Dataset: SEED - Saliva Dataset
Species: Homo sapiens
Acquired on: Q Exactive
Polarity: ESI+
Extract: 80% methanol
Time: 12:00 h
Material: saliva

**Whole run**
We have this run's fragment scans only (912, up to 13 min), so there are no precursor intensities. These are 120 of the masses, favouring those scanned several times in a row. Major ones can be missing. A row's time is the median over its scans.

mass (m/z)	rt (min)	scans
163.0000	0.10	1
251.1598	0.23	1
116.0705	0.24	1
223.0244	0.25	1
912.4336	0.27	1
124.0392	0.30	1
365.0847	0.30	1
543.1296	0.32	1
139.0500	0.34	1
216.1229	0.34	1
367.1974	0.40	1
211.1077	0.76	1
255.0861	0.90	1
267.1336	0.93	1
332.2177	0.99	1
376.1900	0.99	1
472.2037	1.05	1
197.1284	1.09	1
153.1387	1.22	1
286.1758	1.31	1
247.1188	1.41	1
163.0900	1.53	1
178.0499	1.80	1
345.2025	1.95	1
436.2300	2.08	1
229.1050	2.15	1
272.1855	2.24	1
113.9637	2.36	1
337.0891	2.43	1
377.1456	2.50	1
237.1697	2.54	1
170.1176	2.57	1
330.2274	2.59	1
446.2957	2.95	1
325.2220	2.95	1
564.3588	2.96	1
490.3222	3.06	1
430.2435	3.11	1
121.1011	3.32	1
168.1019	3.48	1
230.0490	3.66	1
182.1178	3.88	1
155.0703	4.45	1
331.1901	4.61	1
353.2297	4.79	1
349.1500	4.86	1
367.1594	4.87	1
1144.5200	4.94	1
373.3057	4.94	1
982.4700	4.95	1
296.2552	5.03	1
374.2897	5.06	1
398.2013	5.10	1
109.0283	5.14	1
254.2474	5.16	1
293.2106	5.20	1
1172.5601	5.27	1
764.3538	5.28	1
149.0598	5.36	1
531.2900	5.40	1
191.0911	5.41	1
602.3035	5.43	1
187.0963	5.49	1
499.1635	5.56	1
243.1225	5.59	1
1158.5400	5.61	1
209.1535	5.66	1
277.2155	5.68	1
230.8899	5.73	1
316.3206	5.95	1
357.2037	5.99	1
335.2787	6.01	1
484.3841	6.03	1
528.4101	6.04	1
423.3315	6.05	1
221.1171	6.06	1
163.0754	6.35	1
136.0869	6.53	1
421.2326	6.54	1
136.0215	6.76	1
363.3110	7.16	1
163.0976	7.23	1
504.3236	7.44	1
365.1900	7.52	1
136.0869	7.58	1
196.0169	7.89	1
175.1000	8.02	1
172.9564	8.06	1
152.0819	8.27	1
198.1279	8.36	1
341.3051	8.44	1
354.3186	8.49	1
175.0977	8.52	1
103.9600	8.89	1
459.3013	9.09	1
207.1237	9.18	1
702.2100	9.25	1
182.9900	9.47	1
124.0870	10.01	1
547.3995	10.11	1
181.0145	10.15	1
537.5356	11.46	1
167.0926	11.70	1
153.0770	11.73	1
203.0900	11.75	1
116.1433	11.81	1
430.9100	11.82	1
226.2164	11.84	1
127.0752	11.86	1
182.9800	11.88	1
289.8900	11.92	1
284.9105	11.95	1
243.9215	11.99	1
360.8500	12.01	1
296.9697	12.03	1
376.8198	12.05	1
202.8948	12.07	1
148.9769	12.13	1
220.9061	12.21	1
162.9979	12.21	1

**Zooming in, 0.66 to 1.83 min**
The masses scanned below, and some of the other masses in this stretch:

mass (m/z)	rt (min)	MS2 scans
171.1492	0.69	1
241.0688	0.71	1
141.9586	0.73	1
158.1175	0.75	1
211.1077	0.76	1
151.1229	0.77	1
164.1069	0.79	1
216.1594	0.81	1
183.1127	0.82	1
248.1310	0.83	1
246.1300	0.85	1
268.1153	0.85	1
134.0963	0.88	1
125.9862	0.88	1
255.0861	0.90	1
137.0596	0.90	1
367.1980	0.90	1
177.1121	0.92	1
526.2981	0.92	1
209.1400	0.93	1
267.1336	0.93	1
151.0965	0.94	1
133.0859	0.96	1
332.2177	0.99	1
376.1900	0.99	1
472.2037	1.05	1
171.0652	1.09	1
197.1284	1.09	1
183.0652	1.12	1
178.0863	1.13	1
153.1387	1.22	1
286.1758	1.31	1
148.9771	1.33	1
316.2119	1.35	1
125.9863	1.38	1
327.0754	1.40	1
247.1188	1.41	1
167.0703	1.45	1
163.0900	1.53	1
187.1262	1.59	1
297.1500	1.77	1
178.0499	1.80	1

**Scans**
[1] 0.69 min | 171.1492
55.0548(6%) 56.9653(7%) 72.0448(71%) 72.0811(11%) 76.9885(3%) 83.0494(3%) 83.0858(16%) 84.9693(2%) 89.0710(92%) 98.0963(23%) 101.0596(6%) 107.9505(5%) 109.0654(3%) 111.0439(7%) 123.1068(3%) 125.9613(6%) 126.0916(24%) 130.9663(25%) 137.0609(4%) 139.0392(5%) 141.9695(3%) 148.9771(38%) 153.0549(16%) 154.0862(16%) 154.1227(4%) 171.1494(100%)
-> Ion C9H19N2O+, likely [M+H]+ of C9H18N2O; structure open. A better scan would help confirm this. Estimated probability 0.90.
Peak formulas, by exact mass:
- m/z 55.0548 C4H7+
- m/z 72.0448 C3H6NO+ loss of C6H13N
- m/z 72.0811 C4H10N+ loss of C5H9NO
- m/z 83.0858 C6H11+ loss of C3H8N2O
- m/z 89.0710 C3H9N2O+ loss of C6H10
- m/z 98.0963 C6H12N+ loss of C3H7NO
- m/z 126.0916 C7H12NO+ loss of C2H7N
- m/z 154.1227 C9H16NO+ loss of NH3
- m/z 171.1494 precursor

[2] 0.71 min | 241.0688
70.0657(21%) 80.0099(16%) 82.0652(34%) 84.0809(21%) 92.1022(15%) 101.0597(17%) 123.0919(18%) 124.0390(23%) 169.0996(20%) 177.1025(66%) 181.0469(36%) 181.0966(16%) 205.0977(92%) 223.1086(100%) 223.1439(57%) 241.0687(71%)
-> Mass differences fit C2H4O2 to 181.0469. Fragments with one fitting formula: 124.0390 C6H6NO2+, 101.0597 C5H9O2+, 82.0652 C5H8N+, 70.0657 C4H8N+. No confident formula. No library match.

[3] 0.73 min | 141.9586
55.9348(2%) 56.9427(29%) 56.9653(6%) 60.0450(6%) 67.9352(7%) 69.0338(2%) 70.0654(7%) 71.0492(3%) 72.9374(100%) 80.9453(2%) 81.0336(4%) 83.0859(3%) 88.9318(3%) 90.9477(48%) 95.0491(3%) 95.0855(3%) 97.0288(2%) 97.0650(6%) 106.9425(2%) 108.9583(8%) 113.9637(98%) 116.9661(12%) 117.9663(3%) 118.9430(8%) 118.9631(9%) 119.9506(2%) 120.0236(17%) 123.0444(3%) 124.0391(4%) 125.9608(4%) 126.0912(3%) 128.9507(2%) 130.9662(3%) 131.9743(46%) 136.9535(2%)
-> Reads as inorganic or metal-containing ion. Estimated probability 0.80.

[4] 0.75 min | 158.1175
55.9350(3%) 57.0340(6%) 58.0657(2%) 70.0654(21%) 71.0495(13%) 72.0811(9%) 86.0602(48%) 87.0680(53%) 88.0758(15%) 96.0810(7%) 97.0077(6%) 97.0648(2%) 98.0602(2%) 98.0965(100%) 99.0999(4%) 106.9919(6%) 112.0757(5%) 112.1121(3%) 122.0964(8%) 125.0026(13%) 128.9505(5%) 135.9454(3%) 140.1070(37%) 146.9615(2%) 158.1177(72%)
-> Ion C8H16NO2+, likely [M+H]+ of C8H15NO2; structure open. Estimated probability 0.77.
Peak formulas, by exact mass:
- m/z 57.0340 C3H5O+
- m/z 70.0654 C4H8N+ loss of C4H8O2
- m/z 71.0495 C4H7O+ loss of C4H9NO
- m/z 72.0811 C4H10N+ loss of C4H6O2
- m/z 86.0602 C4H8NO+ loss of C4H8O
- m/z 88.0758 C4H10NO+ loss of C4H6O
- m/z 96.0810 C6H10N+ loss of C2H6O2
- m/z 98.0965 C6H12N+ loss of C2H4O2
- m/z 112.0757 C6H10NO+ loss of C2H6O
- m/z 122.0964 C8H12N+ loss of 2 H2O
- m/z 140.1070 C8H14NO+ loss of H2O
- m/z 158.1177 precursor

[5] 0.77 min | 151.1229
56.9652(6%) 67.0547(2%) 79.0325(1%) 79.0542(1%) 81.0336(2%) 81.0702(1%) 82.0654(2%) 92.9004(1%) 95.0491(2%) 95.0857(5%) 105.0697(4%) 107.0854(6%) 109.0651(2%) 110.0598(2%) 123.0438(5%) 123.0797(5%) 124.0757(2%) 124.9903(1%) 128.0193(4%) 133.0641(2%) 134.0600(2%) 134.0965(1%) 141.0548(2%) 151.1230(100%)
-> Composition C9H15N2+; not identified further. A better scan would help confirm this.

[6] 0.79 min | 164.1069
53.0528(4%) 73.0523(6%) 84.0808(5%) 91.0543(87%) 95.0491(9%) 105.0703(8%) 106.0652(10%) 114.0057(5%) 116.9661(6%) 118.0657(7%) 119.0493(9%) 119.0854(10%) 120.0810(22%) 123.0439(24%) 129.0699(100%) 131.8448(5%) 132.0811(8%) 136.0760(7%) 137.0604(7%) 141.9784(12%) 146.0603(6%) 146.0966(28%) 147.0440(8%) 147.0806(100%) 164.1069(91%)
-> Tentatively 3-amino-4-phenylbutan-2-one, CC(=O)C(N)Cc1ccccc1 (C10H13NO, [M+H]+). Estimated probability 0.67.
Structure candidates for C10H13NO [M+H]+, most likely first:
- 3-amino-4-phenylbutan-2-one, CC(=O)C(N)Cc1ccccc1 0.67
- other 0.33
Peak formulas, by exact mass:
- m/z 84.0808 C5H10N+ loss of C5H4O
- m/z 91.0543 C7H7+ loss of C3H7NO
- m/z 95.0491 C6H7O+ loss of C4H7N
- m/z 105.0703 C8H9+ loss of C2H5NO
- m/z 106.0652 C7H8N+ loss of C3H6O
- m/z 118.0657 C8H8N+ loss of C2H6O
- m/z 119.0493 C8H7O+ loss of C2H7N
- m/z 119.0854 C9H11+ loss of CH3NO
- m/z 120.0810 C8H10N+ loss of C2H4O
- m/z 129.0699 C10H9+ loss of H2O + NH3
- m/z 132.0811 C9H10N+ loss of CH4O
- m/z 136.0760 C8H10NO+ loss of C2H4
- m/z 146.0966 C10H12N+ loss of H2O
- m/z 147.0806 C10H11O+ loss of NH3
- m/z 164.1069 precursor

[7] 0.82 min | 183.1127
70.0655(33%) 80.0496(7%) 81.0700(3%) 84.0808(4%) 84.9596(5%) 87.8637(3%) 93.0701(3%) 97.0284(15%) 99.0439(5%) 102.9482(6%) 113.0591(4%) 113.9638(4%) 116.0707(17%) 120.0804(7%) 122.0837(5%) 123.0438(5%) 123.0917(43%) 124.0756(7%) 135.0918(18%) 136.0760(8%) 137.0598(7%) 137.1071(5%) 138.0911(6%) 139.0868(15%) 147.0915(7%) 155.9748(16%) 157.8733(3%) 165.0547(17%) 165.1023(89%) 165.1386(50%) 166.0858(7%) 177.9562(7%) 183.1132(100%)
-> Ion C9H15N2O2+, likely [M+H]+ of C9H14N2O2; structure open. Estimated probability 0.80.
Peak formulas, by exact mass:
- m/z 70.0655 C4H8N+
- m/z 80.0496 C5H6N+
- m/z 97.0284 C5H5O2+ loss of C4H10N2
- m/z 99.0439 C5H7O2+ loss of C4H8N2
- m/z 113.0591 C6H9O2+ loss of C3H6N2
- m/z 116.0707 C5H10NO2+ loss of C4H5N
- m/z 120.0804 C8H10N+ loss of CH5NO2
- m/z 123.0438 C7H7O2+ loss of C2H8N2
- m/z 123.0917 C7H11N2+ loss of C2H4O2
- m/z 124.0756 C7H10NO+ loss of C2H5NO
- m/z 135.0918 C8H11N2+ loss of CH4O2
- m/z 136.0760 C8H10NO+ loss of CH5NO
- m/z 137.0598 C8H9O2+ loss of CH6N2
- m/z 137.1071 C8H13N2+ loss of CH2O2
- m/z 138.0911 C8H12NO+ loss of CH3NO
- m/z 139.0868 C7H11N2O+ loss of C2H4O
- m/z 147.0915 C9H11N2+ loss of 2 H2O
- m/z 165.1023 C9H13N2O+ loss of H2O
- m/z 166.0858 C9H12NO2+ loss of NH3
- m/z 183.1132 precursor

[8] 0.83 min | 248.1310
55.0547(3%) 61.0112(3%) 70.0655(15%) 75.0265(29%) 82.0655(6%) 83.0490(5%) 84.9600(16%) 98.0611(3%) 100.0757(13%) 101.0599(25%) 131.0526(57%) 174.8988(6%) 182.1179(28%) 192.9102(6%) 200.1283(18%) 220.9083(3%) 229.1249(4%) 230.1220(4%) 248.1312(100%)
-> Mass differences fit CH4S to 200.1283. Ranked ion formulas (unconfirmed): C11H22NO3S+ 0.88. The first would be C11H21NO3S as [M+H]+. Assuming C11H22NO3S+: fragments: 200.1283 C10H18NO3+, 182.1179 C10H16NO2+, 131.0526 C6H11OS+, 101.0599 C5H9O2+, 100.0757 C5H10NO+, 83.0490 C5H7O+, 82.0655 C5H8N+, 75.0265 C3H7S+, 70.0655 C4H8N+, 61.0112 C2H5S+, 55.0547 C4H7+. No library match.

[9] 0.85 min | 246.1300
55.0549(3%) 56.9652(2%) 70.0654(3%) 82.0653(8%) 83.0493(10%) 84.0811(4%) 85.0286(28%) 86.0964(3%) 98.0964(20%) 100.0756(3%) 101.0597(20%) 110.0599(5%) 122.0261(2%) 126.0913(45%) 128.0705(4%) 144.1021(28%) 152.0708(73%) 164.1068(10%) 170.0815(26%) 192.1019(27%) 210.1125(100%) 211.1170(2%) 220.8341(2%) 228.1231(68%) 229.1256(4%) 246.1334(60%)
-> Fragments with one fitting formula: 82.0653 C5H8N+. No confident formula. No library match.

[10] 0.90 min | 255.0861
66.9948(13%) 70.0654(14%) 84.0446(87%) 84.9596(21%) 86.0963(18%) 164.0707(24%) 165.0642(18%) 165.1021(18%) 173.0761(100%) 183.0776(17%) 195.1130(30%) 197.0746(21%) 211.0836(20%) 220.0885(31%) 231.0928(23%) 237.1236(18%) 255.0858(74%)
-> Fragments with one fitting formula: 84.0446 C4H6NO+, 70.0654 C4H8N+. No confident formula. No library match.

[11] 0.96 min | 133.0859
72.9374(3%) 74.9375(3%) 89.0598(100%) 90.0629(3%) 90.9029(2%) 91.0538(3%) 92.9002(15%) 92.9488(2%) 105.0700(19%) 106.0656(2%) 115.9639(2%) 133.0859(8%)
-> Ion C6H13O3+, likely [M+H]+ of C6H12O3; structure open. Estimated probability 0.91.
Structure candidates for C6H12O3 [M+H]+, most likely first:
- Paraldehyde, CC1OC(C)OC(C)O1 0.43
- 9-Crown-3, C1COCCOCCO1 0.19
- other 0.38
Peak formulas, by exact mass:
- m/z 89.0598 C4H9O2+ loss of C2H4O
- m/z 133.0859 precursor

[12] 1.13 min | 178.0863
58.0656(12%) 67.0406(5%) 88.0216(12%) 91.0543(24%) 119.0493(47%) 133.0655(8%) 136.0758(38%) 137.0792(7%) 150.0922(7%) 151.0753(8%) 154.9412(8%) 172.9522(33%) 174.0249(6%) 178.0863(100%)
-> Composition C10H12NO2+; not identified further. Estimated probability 1.00.
Peak formulas, by exact mass:
- m/z 58.0656 C3H8N+
- m/z 91.0543 C7H7+ loss of C3H5NO2
- m/z 119.0493 C8H7O+ loss of C2H5NO
- m/z 133.0655 C9H9O+ loss of CH3NO
- m/z 136.0758 C8H10NO+ loss of C2H2O
- m/z 150.0922 C9H12NO+ loss of CO
- m/z 151.0753 C9H11O2+ loss of HCN
- m/z 178.0863 precursor

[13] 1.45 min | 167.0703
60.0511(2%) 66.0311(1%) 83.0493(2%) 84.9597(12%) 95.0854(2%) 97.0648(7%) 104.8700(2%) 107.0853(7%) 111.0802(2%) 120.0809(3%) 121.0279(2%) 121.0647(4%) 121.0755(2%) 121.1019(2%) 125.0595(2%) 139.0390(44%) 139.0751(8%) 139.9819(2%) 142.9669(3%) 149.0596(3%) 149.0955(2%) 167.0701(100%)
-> Tentative composition C9H11O3+. Estimated probability 0.90.
Peak formulas, by exact mass:
- m/z 83.0493 C5H7O+ loss of C4H4O2
- m/z 95.0854 C7H11+ loss of C2O3
- m/z 97.0648 C6H9O+ loss of C3H2O2
- m/z 111.0802 C7H11O+ loss of C2O2
- m/z 121.0279 C7H5O2+ loss of C2H6O
- m/z 121.0647 C8H9O+ loss of CH2O2
- m/z 125.0595 C7H9O2+ loss of C2H2O
- m/z 139.0390 C7H7O3+ loss of C2H4
- m/z 139.0751 C8H11O2+ loss of CO
- m/z 149.0596 C9H9O2+ loss of H2O
- m/z 167.0701 precursor

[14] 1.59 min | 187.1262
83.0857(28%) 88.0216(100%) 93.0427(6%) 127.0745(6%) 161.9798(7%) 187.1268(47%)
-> Ion C9H19N2S+, likely [M+H]+ of C9H18N2S; structure open. Estimated probability 0.91.
Structure candidates for C9H18N2S [M+H]+, most likely first:
- 3-cyclohexyl-1,1-dimethylthiourea, CN(C)C(=S)NC1CCCCC1 0.28
- 3-butyl-2,3,6,7-tetrahydro-1,4-thiazepin-5-amine, CCCCC1CSCCC(N)=N1 0.04
- other 0.68
Peak formulas, by exact mass:
- m/z 83.0857 C6H11+
- m/z 88.0216 C3H6NS+ loss of C6H13N
- m/z 187.1268 precursor

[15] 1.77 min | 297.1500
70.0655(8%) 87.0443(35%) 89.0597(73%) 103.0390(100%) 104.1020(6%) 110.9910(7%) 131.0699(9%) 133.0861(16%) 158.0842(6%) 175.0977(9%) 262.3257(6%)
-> Reads as magnesium adduct ion (MgC10H24N3O4Na+). Estimated probability 0.57.

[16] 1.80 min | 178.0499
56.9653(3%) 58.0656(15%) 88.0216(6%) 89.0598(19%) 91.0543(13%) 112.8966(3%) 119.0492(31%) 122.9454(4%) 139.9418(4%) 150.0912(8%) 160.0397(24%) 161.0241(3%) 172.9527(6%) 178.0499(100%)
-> Composition C9H8NO3+; not identified further. Estimated probability 1.00.
Peak formulas, by exact mass:
- m/z 91.0543 C7H7+ loss of C2HNO3
- m/z 119.0492 C8H7O+ loss of CHNO2
- m/z 160.0397 C9H6NO2+ loss of H2O
- m/z 161.0241 C9H5O3+ loss of NH3
- m/z 178.0499 precursor

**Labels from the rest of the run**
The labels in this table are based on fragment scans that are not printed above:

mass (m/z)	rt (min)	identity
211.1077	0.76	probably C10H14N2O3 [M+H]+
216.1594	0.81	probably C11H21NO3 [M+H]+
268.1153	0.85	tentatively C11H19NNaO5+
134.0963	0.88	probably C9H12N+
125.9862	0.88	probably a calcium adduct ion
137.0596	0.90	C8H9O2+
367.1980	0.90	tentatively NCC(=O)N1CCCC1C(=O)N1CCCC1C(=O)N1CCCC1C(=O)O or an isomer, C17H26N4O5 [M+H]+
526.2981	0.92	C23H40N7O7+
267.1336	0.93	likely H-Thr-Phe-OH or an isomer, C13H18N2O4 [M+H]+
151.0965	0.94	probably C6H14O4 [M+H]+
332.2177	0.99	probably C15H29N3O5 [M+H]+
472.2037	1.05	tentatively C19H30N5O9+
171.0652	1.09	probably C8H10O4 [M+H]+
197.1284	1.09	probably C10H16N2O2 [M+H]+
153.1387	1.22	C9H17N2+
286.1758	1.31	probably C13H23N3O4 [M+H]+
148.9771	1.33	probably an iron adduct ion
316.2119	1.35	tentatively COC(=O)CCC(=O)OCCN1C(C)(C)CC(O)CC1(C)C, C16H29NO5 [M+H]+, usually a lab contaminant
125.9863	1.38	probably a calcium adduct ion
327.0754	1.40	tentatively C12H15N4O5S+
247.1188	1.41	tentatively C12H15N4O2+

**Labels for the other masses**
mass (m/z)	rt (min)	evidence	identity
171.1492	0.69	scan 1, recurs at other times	probably C9H18N2O [M+H]+ (perhaps background, or a peak's tail)
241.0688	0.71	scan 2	unknown
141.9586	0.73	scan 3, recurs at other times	probably an inorganic or metal-containing ion (perhaps background, or a peak's tail)
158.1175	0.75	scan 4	probably C8H15NO2 [M+H]+
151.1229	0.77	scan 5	probably C9H15N2+
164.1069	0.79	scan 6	tentatively 3-amino-4-phenylbutan-2-one, C10H13NO [M+H]+
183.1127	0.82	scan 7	probably C9H14N2O2 [M+H]+
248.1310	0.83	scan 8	unknown
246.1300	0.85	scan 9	unknown
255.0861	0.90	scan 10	unknown
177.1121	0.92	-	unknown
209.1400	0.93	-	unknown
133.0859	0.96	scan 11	probably C6H12O3 [M+H]+
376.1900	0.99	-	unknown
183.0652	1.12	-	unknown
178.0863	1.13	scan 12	C10H12NO2+
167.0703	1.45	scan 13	tentatively C9H11O3+
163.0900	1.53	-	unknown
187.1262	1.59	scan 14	probably C9H18N2S [M+H]+
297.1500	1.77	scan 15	probably a magnesium adduct ion
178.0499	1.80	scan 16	C9H8NO3+